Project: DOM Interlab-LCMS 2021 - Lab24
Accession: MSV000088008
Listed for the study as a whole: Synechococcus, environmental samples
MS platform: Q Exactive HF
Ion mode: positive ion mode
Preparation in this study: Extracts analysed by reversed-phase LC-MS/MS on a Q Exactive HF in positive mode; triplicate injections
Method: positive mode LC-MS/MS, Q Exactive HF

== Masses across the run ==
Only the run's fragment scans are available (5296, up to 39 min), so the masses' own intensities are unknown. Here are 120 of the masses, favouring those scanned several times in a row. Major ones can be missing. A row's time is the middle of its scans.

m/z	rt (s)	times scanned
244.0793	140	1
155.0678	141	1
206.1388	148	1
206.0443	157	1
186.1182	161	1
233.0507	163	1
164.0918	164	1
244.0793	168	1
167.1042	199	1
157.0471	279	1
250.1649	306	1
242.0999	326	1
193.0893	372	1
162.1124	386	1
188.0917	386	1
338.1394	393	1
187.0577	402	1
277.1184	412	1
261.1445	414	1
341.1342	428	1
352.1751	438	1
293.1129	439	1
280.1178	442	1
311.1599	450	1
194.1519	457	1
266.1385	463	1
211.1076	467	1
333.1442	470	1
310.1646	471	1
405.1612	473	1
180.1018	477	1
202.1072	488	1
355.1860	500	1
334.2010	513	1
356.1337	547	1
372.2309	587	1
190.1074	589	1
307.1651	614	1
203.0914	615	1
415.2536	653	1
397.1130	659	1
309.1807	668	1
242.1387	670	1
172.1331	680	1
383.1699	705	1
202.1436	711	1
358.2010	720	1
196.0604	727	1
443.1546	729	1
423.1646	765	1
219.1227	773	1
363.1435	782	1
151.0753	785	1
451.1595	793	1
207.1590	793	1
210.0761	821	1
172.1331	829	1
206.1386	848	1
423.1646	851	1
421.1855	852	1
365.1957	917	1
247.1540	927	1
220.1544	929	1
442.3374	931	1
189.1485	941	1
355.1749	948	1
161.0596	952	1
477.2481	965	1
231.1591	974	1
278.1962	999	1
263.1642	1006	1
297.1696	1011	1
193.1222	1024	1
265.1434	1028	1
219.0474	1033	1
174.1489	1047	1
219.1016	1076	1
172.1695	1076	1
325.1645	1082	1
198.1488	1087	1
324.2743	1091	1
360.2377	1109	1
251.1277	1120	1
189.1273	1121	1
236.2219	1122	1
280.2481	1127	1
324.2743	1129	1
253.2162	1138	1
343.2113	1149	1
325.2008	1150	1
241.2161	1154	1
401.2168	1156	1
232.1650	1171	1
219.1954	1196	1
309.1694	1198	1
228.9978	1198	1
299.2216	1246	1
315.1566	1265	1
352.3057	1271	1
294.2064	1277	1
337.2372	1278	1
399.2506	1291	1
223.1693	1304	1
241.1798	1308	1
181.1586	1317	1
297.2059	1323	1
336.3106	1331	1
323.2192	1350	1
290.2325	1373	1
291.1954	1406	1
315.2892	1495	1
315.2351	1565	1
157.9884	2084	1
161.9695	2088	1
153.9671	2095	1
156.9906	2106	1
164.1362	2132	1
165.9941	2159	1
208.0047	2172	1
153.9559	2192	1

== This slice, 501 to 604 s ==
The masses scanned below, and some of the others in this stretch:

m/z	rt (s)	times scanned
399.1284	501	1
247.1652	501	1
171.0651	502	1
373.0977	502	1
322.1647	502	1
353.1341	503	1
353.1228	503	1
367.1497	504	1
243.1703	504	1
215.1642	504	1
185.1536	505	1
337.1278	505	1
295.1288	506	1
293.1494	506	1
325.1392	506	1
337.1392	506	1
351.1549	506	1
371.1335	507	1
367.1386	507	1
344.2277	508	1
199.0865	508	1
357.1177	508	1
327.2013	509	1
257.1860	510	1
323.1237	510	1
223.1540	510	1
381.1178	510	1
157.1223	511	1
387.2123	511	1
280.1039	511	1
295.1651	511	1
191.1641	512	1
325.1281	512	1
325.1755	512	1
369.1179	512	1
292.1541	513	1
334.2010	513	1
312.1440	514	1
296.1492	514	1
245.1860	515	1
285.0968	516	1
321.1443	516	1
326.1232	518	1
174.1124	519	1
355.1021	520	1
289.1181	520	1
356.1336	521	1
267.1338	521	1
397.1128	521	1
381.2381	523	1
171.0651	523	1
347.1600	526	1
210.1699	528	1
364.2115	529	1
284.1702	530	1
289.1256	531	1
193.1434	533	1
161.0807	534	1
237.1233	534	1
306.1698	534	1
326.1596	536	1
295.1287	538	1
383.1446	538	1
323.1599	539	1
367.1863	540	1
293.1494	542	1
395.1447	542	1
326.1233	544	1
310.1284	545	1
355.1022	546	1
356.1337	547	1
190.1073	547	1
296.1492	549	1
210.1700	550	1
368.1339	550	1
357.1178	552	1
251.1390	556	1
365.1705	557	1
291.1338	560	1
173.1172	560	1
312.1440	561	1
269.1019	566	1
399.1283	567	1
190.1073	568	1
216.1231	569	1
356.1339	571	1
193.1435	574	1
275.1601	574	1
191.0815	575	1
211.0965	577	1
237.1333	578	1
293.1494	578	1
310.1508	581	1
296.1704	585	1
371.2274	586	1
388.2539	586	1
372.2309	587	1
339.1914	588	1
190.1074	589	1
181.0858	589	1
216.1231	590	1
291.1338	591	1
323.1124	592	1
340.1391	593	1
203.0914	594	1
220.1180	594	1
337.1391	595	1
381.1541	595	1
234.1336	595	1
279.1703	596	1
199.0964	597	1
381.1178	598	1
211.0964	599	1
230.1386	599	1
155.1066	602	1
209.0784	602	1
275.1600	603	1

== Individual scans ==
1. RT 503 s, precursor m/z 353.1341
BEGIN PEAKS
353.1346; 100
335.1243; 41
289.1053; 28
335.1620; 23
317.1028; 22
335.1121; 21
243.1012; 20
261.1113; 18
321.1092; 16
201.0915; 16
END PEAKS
Ion formula probably C16H21N2O7+. This scan alone may not settle the call.
Peak formulas, by exact mass:
- 201.0915: C13H13O2+
- 243.1012: C15H15O3+
- 261.1113: C15H17O4+
- 321.1092: C15H17N2O6+
- 335.1243: C16H19N2O6+
- 353.1346: C16H21N2O7+ (precursor)

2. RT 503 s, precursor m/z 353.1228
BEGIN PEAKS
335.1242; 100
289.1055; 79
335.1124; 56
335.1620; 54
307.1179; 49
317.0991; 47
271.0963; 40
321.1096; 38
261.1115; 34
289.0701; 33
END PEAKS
C17H21O8+; most likely C17H20O8 as [M+H]+. No structure assigned.
Peak formulas, by exact mass:
- 261.1115: C15H17O4+
- 271.0963: C16H15O4+
- 289.0701: C15H13O6+
- 307.1179: C16H19O6+
- 335.1124: C17H19O7+

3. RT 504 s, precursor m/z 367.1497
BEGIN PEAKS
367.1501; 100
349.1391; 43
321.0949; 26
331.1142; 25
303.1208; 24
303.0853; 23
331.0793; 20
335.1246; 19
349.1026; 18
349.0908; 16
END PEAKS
Ion formula probably C17H23N2O7+. This spectrum alone may not be enough to confirm it.
Peak formulas, by exact mass:
- 335.1246: C16H19N2O6+
- 349.1391: C17H21N2O6+
- 367.1501: C17H23N2O7+ (precursor)

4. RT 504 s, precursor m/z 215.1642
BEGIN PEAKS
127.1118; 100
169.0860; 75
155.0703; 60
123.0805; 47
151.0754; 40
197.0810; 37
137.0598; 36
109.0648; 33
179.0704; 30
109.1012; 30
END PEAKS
C12H23O3+; most likely C12H22O3 as [M+H]+. No structure assigned.

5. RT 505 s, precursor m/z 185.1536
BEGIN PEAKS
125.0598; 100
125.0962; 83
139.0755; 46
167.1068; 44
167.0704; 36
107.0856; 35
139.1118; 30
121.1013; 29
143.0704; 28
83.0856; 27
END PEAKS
C11H21O2+; most likely C11H20O2 as [M+H]+. No structure assigned.
Peak formulas, by exact mass:
- 83.0856: C6H11+
- 107.0856: C8H11+
- 121.1013: C9H13+
- 125.0962: C8H13O+
- 139.1118: C9H15O+

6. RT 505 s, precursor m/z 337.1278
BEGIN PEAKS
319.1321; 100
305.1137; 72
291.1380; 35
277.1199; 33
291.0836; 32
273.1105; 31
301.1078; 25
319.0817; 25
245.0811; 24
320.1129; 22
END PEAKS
Precursor loses 2 H2O to 301.1078. No confident formula. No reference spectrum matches.

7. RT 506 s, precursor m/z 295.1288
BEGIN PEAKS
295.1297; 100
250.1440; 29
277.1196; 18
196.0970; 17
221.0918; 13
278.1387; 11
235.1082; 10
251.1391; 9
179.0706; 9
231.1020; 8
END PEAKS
Ion formula C14H19N2O5+; adduct and structure open.
Peak formulas, by exact mass:
- 179.0706: C10H11O3+
- 196.0970: C10H14NO3+
- 221.0918: C11H13N2O3+
- 235.1082: C12H15N2O3+
- 251.1391: C13H19N2O3+
- 295.1297: C14H19N2O5+ (precursor)

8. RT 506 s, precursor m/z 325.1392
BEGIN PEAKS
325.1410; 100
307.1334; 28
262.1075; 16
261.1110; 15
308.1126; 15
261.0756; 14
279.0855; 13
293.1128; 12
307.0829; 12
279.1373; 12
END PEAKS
Ion formula C15H21N2O6+; adduct and structure open.
Peak formulas, by exact mass:
- 261.0756: C14H13O5+
- 262.1075: C14H16NO4+
- 279.0855: C14H15O6+
- 293.1128: C14H17N2O5+
- 308.1126: C15H18NO6+
- 325.1410: C15H21N2O6+ (precursor)

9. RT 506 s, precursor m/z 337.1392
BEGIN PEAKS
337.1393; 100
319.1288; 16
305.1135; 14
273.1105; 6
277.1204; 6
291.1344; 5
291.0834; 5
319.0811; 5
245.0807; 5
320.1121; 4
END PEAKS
Ion formula C16H21N2O6+; adduct and structure open. This scan alone may not settle the call.
Peak formulas, by exact mass:
- 245.0807: C14H13O4+
- 291.1344: C15H19N2O4+
- 305.1135: C15H17N2O5+
- 319.1288: C16H19N2O5+
- 320.1121: C16H18NO6+
- 337.1393: C16H21N2O6+ (precursor)

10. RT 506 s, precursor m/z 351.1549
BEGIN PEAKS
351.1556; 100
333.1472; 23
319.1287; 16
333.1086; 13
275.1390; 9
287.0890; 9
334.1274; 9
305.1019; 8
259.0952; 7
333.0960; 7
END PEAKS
Ion formula C17H23N2O6+; adduct and structure open.
Peak formulas, by exact mass:
- 275.1390: C15H19N2O3+
- 305.1019: C16H17O6+
- 319.1287: C16H19N2O5+
- 351.1556: C17H23N2O6+ (precursor)

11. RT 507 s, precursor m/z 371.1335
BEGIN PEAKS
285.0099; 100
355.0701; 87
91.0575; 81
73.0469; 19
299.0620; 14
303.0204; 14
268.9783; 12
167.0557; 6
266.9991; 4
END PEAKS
Likely siloxane background ion.

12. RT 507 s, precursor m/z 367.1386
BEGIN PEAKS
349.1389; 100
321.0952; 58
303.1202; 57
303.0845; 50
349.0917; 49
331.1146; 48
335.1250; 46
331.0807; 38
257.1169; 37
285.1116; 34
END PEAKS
C18H23O8+; most likely C18H22O8 as [M+H]+. No structure assigned. This scan alone may not settle the call.
Peak formulas, by exact mass:
- 257.1169: C16H17O3+
- 285.1116: C17H17O4+

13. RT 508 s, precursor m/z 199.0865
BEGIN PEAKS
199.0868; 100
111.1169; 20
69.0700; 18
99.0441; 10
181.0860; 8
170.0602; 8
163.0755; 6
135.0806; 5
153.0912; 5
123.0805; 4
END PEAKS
C12H11N2O+; most likely C12H10N2O as [M+H]+. No structure assigned.

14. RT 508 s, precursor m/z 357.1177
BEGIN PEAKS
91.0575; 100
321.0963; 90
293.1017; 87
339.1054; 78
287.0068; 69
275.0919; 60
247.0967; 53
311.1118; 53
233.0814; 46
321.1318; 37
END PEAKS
C16H21O9+; most likely C16H20O9 as [M+H]+. No structure assigned.
Peak formulas, by exact mass:
- 233.0814: C13H13O4+
- 247.0967: C14H15O4+
- 275.0919: C15H15O5+
- 293.1017: C15H17O6+
- 311.1118: C15H19O7+
- 321.0963: C16H17O7+
Possible structures for C16H20O9 [M+H]+ (probability):
- Veranisatin B, COC(=O)C1(O)C2CC3(C(C)CCC3(O)C13COC3=O)C(O)C(=O)O2: 0.10
- something else: 0.90

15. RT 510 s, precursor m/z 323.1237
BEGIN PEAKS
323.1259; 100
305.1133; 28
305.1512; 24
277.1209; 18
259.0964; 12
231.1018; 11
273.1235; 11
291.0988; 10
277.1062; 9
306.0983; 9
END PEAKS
Precursor loses NH3 to 306.0983, H2O to 305.1133, CH4O to 291.0988. No confident formula. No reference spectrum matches.

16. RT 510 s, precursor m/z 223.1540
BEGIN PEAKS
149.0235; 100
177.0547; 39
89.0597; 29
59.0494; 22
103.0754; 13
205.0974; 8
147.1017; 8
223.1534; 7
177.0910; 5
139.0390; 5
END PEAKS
Ion formula C10H23O5+; adduct and structure open. Much of the strong signal is not assigned to this ion.

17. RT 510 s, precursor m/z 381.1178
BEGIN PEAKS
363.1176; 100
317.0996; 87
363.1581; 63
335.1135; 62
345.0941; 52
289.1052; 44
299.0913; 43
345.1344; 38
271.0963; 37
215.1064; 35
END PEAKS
Ion formula probably C18H21O9+.
Peak formulas, by exact mass:
- 215.1064: C14H15O2+
- 271.0963: C16H15O4+
- 299.0913: C17H15O5+
- 335.1135: C17H19O7+

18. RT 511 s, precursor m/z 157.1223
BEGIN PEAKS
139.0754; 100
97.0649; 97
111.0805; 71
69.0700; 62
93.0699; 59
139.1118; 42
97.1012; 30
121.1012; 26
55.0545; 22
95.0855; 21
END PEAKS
C9H17O2+; most likely C9H16O2 as [M+H]+. No structure assigned.
Peak formulas, by exact mass:
- 55.0545: C4H7+
- 69.0700: C5H9+
- 93.0699: C7H9+
- 95.0855: C7H11+
- 97.0649: C6H9O+
- 97.1012: C7H13+
- 111.0805: C7H11O+
- 121.1012: C9H13+
- 139.1118: C9H15O+

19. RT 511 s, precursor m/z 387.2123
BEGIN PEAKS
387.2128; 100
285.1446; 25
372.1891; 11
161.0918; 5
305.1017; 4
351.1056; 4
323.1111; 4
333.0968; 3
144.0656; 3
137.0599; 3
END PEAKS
Fragments with one fitting formula: 161.0918 C6H13N2O3+, 144.0656 C6H10NO3+, 137.0599 C8H9O2+. Ranked ion formulas (unconfirmed): C18H31N2O7+, score 0.25. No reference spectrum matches.

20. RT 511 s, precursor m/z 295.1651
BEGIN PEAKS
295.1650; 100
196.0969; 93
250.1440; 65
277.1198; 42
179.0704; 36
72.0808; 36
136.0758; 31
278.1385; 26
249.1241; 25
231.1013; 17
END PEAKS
Tentatively COC(=O)C(Cc1ccc(O)cc1)NC(=O)C(N)C(C)C or a related isomer (C15H22N2O4, [M+H]+).
Peak formulas, by exact mass:
- 72.0808: C4H10N+
- 136.0758: C8H10NO+
- 179.0704: C10H11O3+
- 196.0969: C10H14NO3+
- 231.1013: C14H15O3+
- 249.1241: C13H17N2O3+
- 250.1440: C14H20NO3+
- 278.1385: C15H20NO4+
- 295.1650: C15H23N2O4+ (precursor)

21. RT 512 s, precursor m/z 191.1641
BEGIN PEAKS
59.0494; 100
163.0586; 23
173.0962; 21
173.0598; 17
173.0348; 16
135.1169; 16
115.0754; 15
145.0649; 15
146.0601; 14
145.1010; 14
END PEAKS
C10H23O3+; most likely C10H22O3 as [M+H]+. No structure assigned.

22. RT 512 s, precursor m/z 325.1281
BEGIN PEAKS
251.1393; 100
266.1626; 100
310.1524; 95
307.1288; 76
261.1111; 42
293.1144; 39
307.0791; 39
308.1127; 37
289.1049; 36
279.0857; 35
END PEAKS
C16H21O7+; most likely C16H20O7 as [M+H]+. No structure assigned.

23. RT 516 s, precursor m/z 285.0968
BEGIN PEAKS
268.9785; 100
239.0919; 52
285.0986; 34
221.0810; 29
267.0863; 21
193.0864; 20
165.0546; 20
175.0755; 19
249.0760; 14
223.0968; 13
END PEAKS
C13H17O7+; most likely C13H16O7 as [M+H]+. No structure assigned.
Peak formulas, by exact mass:
- 165.0546: C9H9O3+
- 175.0755: C11H11O2+
- 193.0864: C11H13O3+
- 221.0810: C12H13O4+
- 223.0968: C12H15O4+
- 239.0919: C12H15O5+
- 249.0760: C13H13O5+
- 267.0863: C13H15O6+
- 285.0986: C13H17O7+ (precursor)

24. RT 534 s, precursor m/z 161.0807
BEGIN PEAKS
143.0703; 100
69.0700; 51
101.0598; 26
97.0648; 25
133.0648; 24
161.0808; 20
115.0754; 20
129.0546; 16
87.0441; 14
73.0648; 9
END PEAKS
C7H13O4+; most likely C7H12O4 as [M+H]+. No structure assigned.
Peak formulas, by exact mass:
- 69.0700: C5H9+
- 73.0648: C4H9O+
- 87.0441: C4H7O2+
- 97.0648: C6H9O+
- 101.0598: C5H9O2+
- 115.0754: C6H11O2+
- 129.0546: C6H9O3+
- 143.0703: C7H11O3+
- 161.0808: C7H13O4+ (precursor)

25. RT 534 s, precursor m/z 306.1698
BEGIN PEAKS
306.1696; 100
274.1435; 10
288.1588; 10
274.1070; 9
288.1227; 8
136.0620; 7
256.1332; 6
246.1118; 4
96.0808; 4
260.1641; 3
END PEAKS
Ion formula C17H24NO4+; adduct and structure open.
Peak formulas, by exact mass:
- 96.0808: C6H10N+
- 246.1118: C14H16NO3+
- 256.1332: C16H18NO2+
- 260.1641: C16H22NO2+
- 274.1435: C16H20NO3+
- 288.1588: C17H22NO3+
- 306.1696: C17H24NO4+ (precursor)

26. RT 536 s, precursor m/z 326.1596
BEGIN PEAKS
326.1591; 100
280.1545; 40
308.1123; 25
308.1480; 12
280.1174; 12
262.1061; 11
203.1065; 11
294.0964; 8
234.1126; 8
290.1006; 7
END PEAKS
Ion formula C16H24NO6+; adduct and structure open.
Peak formulas, by exact mass:
- 203.1065: C13H15O2+
- 234.1126: C13H16NO3+
- 280.1174: C14H18NO5+
- 280.1545: C15H22NO4+
- 326.1591: C16H24NO6+ (precursor)

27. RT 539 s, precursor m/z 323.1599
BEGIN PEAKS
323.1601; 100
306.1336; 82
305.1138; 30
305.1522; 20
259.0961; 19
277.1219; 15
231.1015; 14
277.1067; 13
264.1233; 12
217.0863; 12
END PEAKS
Ion formula C16H23N2O5+; adduct and structure open.
Peak formulas, by exact mass:
- 217.0863: C13H13O3+
- 231.1015: C14H15O3+
- 259.0961: C15H15O4+
- 264.1233: C14H18NO4+
- 277.1067: C15H17O5+
- 306.1336: C16H20NO5+
- 323.1601: C16H23N2O5+ (precursor)

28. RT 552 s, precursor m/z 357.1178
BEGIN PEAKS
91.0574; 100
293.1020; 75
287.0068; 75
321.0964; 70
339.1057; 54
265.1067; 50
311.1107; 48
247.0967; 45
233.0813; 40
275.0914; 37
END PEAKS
C16H21O9+; most likely C16H20O9 as [M+H]+. No structure assigned.
Peak formulas, by exact mass:
- 233.0813: C13H13O4+
- 247.0967: C14H15O4+
- 265.1067: C14H17O5+
- 275.0914: C15H15O5+
- 293.1020: C15H17O6+
- 321.0964: C16H17O7+
Possible structures for C16H20O9 [M+H]+ (probability):
- Veranisatin B, COC(=O)C1(O)C2CC3(C(C)CCC3(O)C13COC3=O)C(O)C(=O)O2: 0.10
- something else: 0.90

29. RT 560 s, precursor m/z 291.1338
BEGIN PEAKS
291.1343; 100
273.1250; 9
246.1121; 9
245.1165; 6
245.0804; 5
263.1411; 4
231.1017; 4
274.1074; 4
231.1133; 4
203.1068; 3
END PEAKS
Ion formula C15H19N2O4+; adduct and structure open.
Peak formulas, by exact mass:
- 203.1068: C13H15O2+
- 231.1017: C14H15O3+
- 231.1133: C13H15N2O2+
- 245.0804: C14H13O4+
- 246.1121: C14H16NO3+
- 274.1074: C15H16NO4+
- 291.1343: C15H19N2O4+ (precursor)

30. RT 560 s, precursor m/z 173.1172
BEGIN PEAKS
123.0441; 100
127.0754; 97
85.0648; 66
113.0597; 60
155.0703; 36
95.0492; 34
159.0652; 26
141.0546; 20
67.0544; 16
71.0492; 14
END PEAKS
C9H17O3+; most likely C9H16O3 as [M+H]+. No structure assigned.
Peak formulas, by exact mass:
- 67.0544: C5H7+
- 71.0492: C4H7O+
- 85.0648: C5H9O+
- 95.0492: C6H7O+
- 113.0597: C6H9O2+
- 127.0754: C7H11O2+

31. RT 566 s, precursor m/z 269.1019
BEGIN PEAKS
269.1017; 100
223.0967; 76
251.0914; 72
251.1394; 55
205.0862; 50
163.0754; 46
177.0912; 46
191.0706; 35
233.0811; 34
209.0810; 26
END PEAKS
C13H17O6+; most likely C13H16O6 as [M+H]+. No structure assigned.
Peak formulas, by exact mass:
- 163.0754: C10H11O2+
- 177.0912: C11H13O2+
- 191.0706: C11H11O3+
- 205.0862: C12H13O3+
- 209.0810: C11H13O4+
- 223.0967: C12H15O4+
- 233.0811: C13H13O4+
- 251.0914: C13H15O5+
- 269.1017: C13H17O6+ (precursor)

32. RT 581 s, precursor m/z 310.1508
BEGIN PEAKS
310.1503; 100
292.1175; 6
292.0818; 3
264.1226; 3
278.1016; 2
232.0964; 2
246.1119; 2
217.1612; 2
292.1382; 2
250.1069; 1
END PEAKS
Likely metal adduct ion.

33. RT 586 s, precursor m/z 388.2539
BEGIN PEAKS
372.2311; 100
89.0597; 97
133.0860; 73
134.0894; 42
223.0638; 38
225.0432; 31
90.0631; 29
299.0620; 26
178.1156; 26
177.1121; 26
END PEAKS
Ion formula C16H38NO9+; adduct and structure open. Much of the strong signal is not assigned to this ion.

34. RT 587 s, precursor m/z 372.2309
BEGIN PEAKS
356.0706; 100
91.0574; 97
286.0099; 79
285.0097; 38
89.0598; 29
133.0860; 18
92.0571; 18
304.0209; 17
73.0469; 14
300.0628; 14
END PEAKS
Ion formula probably C16H35O9+. What was isolated is the M+1 isotope of that ion.

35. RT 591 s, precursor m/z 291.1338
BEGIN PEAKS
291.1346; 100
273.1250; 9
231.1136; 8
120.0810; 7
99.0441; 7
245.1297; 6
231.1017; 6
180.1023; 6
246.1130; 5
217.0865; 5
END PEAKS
Ion formula C15H19N2O4+; adduct and structure open.
Peak formulas, by exact mass:
- 99.0441: C5H7O2+
- 120.0810: C8H10N+
- 180.1023: C10H14NO2+
- 217.0865: C13H13O3+
- 231.1017: C14H15O3+
- 231.1136: C13H15N2O2+
- 246.1130: C14H16NO3+
- 291.1346: C15H19N2O4+ (precursor)

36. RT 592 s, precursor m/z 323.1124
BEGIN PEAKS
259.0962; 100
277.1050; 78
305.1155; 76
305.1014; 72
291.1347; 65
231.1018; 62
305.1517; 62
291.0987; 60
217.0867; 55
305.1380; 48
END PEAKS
C16H19O7+; most likely C16H18O7 as [M+H]+. No structure assigned.
Peak formulas, by exact mass:
- 217.0867: C13H13O3+
- 231.1018: C14H15O3+
- 259.0962: C15H15O4+
- 305.1014: C16H17O6+

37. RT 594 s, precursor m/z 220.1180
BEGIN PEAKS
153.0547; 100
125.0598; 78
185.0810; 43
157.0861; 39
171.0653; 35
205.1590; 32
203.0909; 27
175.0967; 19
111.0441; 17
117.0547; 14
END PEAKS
C9H18NO5+; most likely C9H14O5 as [M+NH4]+. No structure assigned.
Peak formulas, by exact mass:
- 111.0441: C6H7O2+
- 117.0547: C5H9O3+
- 125.0598: C7H9O2+
- 153.0547: C8H9O3+
- 157.0861: C8H13O3+
- 171.0653: C8H11O4+
- 175.0967: C8H15O4+
- 185.0810: C9H13O4+
- 203.0909: C9H15O5+

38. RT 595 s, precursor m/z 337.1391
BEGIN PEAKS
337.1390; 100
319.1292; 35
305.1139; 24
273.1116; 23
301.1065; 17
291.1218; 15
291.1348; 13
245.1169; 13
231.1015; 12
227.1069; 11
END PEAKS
Ion formula probably C16H21N2O6+.
Peak formulas, by exact mass:
- 227.1069: C15H15O2+
- 231.1015: C14H15O3+
- 245.1169: C15H17O3+
- 291.1348: C15H19N2O4+
- 305.1139: C15H17N2O5+
- 319.1292: C16H19N2O5+
- 337.1390: C16H21N2O6+ (precursor)

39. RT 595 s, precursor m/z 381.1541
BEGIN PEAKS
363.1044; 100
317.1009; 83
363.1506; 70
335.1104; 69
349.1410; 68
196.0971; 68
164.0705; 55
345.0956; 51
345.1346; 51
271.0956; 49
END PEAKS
C19H25O8+; most likely C19H24O8 as [M+H]+. No structure assigned.
Peak formulas, by exact mass:
- 271.0956: C16H15O4+

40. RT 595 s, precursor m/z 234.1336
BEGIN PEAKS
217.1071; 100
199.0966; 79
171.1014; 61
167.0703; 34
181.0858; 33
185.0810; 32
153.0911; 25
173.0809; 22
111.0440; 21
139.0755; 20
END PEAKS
C10H20NO5+; most likely C10H16O5 as [M+NH4]+. No structure assigned.
Peak formulas, by exact mass:
- 111.0440: C6H7O2+
- 139.0755: C8H11O2+
- 153.0911: C9H13O2+
- 167.0703: C9H11O3+
- 171.1014: C9H15O3+
- 173.0809: C8H13O4+
- 181.0858: C10H13O3+
- 185.0810: C9H13O4+
- 199.0966: C10H15O4+
- 217.1071: C10H17O5+

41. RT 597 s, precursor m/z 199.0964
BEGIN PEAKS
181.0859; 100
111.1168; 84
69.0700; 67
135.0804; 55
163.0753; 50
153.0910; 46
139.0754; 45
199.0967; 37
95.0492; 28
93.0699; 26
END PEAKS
Ion formula C10H15O4+; adduct and structure open.
Peak formulas, by exact mass:
- 69.0700: C5H9+
- 93.0699: C7H9+
- 95.0492: C6H7O+
- 111.1168: C8H15+
- 135.0804: C9H11O+
- 139.0754: C8H11O2+
- 153.0910: C9H13O2+
- 163.0753: C10H11O2+
- 181.0859: C10H13O3+
- 199.0967: C10H15O4+ (precursor)

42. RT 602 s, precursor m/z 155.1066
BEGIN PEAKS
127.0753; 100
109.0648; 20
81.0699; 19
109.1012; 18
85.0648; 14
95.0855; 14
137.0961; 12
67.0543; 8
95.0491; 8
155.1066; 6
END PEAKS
Ion formula C9H15O2+; adduct and structure open.
Peak formulas, by exact mass:
- 67.0543: C5H7+
- 81.0699: C6H9+
- 85.0648: C5H9O+
- 95.0491: C6H7O+
- 95.0855: C7H11+
- 109.0648: C7H9O+
- 109.1012: C8H13+
- 127.0753: C7H11O2+
- 137.0961: C9H13O+
- 155.1066: C9H15O2+ (precursor)

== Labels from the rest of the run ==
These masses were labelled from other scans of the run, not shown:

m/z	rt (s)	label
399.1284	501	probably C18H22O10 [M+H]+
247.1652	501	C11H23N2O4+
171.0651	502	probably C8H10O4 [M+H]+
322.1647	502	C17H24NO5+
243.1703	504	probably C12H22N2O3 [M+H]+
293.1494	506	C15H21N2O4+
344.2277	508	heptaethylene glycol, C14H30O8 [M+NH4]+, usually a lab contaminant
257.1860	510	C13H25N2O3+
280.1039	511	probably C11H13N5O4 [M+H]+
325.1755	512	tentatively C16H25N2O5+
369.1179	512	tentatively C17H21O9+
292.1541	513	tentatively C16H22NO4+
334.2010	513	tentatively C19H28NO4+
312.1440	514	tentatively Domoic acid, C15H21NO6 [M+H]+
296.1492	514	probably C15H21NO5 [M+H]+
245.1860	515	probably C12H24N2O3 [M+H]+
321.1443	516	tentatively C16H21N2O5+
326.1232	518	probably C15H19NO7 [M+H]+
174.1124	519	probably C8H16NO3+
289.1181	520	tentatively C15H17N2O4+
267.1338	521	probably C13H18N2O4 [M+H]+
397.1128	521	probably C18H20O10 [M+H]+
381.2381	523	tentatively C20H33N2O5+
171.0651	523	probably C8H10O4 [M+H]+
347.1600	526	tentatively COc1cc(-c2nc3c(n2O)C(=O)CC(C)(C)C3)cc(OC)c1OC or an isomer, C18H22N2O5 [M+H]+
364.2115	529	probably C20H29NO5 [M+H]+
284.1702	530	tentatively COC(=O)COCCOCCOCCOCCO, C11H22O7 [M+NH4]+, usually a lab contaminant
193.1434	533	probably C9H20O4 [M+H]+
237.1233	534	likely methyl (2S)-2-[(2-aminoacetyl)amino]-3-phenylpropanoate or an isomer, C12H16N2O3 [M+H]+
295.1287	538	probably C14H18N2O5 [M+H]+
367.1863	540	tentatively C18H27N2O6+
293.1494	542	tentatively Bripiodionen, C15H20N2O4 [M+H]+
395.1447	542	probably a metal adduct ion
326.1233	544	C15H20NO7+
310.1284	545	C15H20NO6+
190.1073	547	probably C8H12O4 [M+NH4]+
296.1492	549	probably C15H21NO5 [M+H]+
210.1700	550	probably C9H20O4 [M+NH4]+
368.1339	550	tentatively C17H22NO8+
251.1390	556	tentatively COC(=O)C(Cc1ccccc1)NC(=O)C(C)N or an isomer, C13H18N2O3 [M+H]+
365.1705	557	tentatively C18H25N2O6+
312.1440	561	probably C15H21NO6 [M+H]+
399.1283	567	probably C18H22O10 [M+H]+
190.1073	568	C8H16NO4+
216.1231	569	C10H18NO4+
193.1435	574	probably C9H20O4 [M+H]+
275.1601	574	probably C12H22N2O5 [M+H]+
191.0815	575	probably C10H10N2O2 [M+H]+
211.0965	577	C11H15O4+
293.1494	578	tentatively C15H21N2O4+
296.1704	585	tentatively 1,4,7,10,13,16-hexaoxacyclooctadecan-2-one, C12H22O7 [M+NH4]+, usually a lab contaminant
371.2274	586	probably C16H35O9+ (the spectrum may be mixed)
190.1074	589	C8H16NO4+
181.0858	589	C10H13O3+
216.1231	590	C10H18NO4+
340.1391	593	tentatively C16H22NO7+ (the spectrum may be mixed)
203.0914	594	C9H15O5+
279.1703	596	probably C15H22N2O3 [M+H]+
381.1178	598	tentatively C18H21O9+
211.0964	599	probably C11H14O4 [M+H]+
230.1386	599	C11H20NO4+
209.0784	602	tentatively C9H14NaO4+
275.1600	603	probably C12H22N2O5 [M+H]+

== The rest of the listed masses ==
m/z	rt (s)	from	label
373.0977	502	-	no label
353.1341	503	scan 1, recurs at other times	tentatively C16H21N2O7+ (perhaps background, or a peak's tail)
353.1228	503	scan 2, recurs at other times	probably C17H20O8 [M+H]+ (perhaps background, or a peak's tail)
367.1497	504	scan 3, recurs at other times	tentatively C17H23N2O7+ (perhaps background, or a peak's tail)
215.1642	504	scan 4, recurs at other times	probably C12H22O3 [M+H]+ (perhaps background, or a peak's tail)
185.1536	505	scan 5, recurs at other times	probably C11H20O2 [M+H]+ (perhaps background, or a peak's tail)
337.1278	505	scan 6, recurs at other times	no label (perhaps background, or a peak's tail)
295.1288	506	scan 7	C14H19N2O5+
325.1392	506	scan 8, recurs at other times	C15H21N2O6+ (perhaps background, or a peak's tail)
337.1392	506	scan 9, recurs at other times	probably C16H21N2O6+ (perhaps background, or a peak's tail)
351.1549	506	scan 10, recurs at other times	C17H23N2O6+ (perhaps background, or a peak's tail)
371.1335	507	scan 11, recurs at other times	probably a siloxane background ion (perhaps background, or a peak's tail)
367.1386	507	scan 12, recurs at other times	probably C18H22O8 [M+H]+ (perhaps background, or a peak's tail)
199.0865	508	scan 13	probably C12H10N2O [M+H]+
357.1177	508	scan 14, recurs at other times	probably C16H20O9 [M+H]+ (perhaps background, or a peak's tail)
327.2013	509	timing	probably [M+H]+ of the molecule that gives 344.2277 (heptaethylene glycol), usually a lab contaminant
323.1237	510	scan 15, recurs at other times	no label (perhaps background, or a peak's tail)
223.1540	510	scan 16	probably C10H23O5+ (the spectrum may be mixed)
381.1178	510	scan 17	tentatively C18H21O9+
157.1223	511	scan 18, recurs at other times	probably C9H16O2 [M+H]+ (perhaps background, or a peak's tail)
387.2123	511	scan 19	no label
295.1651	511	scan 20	tentatively COC(=O)C(Cc1ccc(O)cc1)NC(=O)C(N)C(C)C or an isomer, C15H22N2O4 [M+H]+
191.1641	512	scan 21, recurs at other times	probably C10H22O3 [M+H]+ (perhaps background, or a peak's tail)
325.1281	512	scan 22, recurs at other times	probably C16H20O7 [M+H]+ (perhaps background, or a peak's tail)
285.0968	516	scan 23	probably C13H16O7 [M+H]+
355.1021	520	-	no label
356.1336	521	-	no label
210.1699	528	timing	probably [M+NH4]+ of the molecule that gives 193.1434 (C9H20O4)
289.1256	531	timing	probably [M+Na]+ of the molecule that gives 284.1702 (tentatively COC(=O)COCCOCCOCCOCCO), usually a lab contaminant
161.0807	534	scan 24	probably C7H12O4 [M+H]+
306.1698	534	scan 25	C17H24NO4+
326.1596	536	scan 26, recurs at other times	C16H24NO6+ (perhaps background, or a peak's tail)
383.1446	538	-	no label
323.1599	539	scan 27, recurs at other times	C16H23N2O5+ (perhaps background, or a peak's tail)
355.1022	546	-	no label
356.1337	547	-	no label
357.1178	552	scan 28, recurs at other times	probably C16H20O9 [M+H]+ (perhaps background, or a peak's tail)
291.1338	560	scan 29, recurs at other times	C15H19N2O4+ (perhaps background, or a peak's tail)
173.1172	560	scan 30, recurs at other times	probably C9H16O3 [M+H]+ (perhaps background, or a peak's tail)
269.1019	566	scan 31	probably C13H16O6 [M+H]+
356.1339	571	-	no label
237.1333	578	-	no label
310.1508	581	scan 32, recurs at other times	probably a metal adduct ion (perhaps background, or a peak's tail)
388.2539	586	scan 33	probably C16H38NO9+ (the spectrum may be mixed), in a PEG-type series, so probably a contaminant
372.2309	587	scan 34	perhaps an isotope peak of C16H35O9+
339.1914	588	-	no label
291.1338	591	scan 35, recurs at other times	C15H19N2O4+ (perhaps background, or a peak's tail)
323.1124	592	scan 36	probably C16H18O7 [M+H]+
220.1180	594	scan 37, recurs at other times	probably C9H14O5 [M+NH4]+ (perhaps background, or a peak's tail)
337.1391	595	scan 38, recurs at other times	tentatively C16H21N2O6+ (perhaps background, or a peak's tail)
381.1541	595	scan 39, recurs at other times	probably C19H24O8 [M+H]+ (perhaps background, or a peak's tail)
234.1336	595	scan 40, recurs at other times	probably C10H16O5 [M+NH4]+ (perhaps background, or a peak's tail)
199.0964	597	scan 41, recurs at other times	C10H15O4+ (perhaps background, or a peak's tail)
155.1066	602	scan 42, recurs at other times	C9H15O2+ (perhaps background, or a peak's tail)

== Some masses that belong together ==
- At 508 s, 2 masses probably come from one molecule, heptaethylene glycol (C14H30O8), usually a lab contaminant: 344.2277 [M+NH4]+ and 327.2013 [M+H]+.
- At 530 s, 2 masses probably come from one molecule, tentatively COC(=O)COCCOCCOCCOCCO (C11H22O7), usually a lab contaminant: 284.1702 [M+NH4]+ and 289.1256 [M+Na]+.
- At 533 s, 2 masses probably come from one molecule, C9H20O4: 193.1434 [M+H]+ and 210.1699 [M+NH4]+.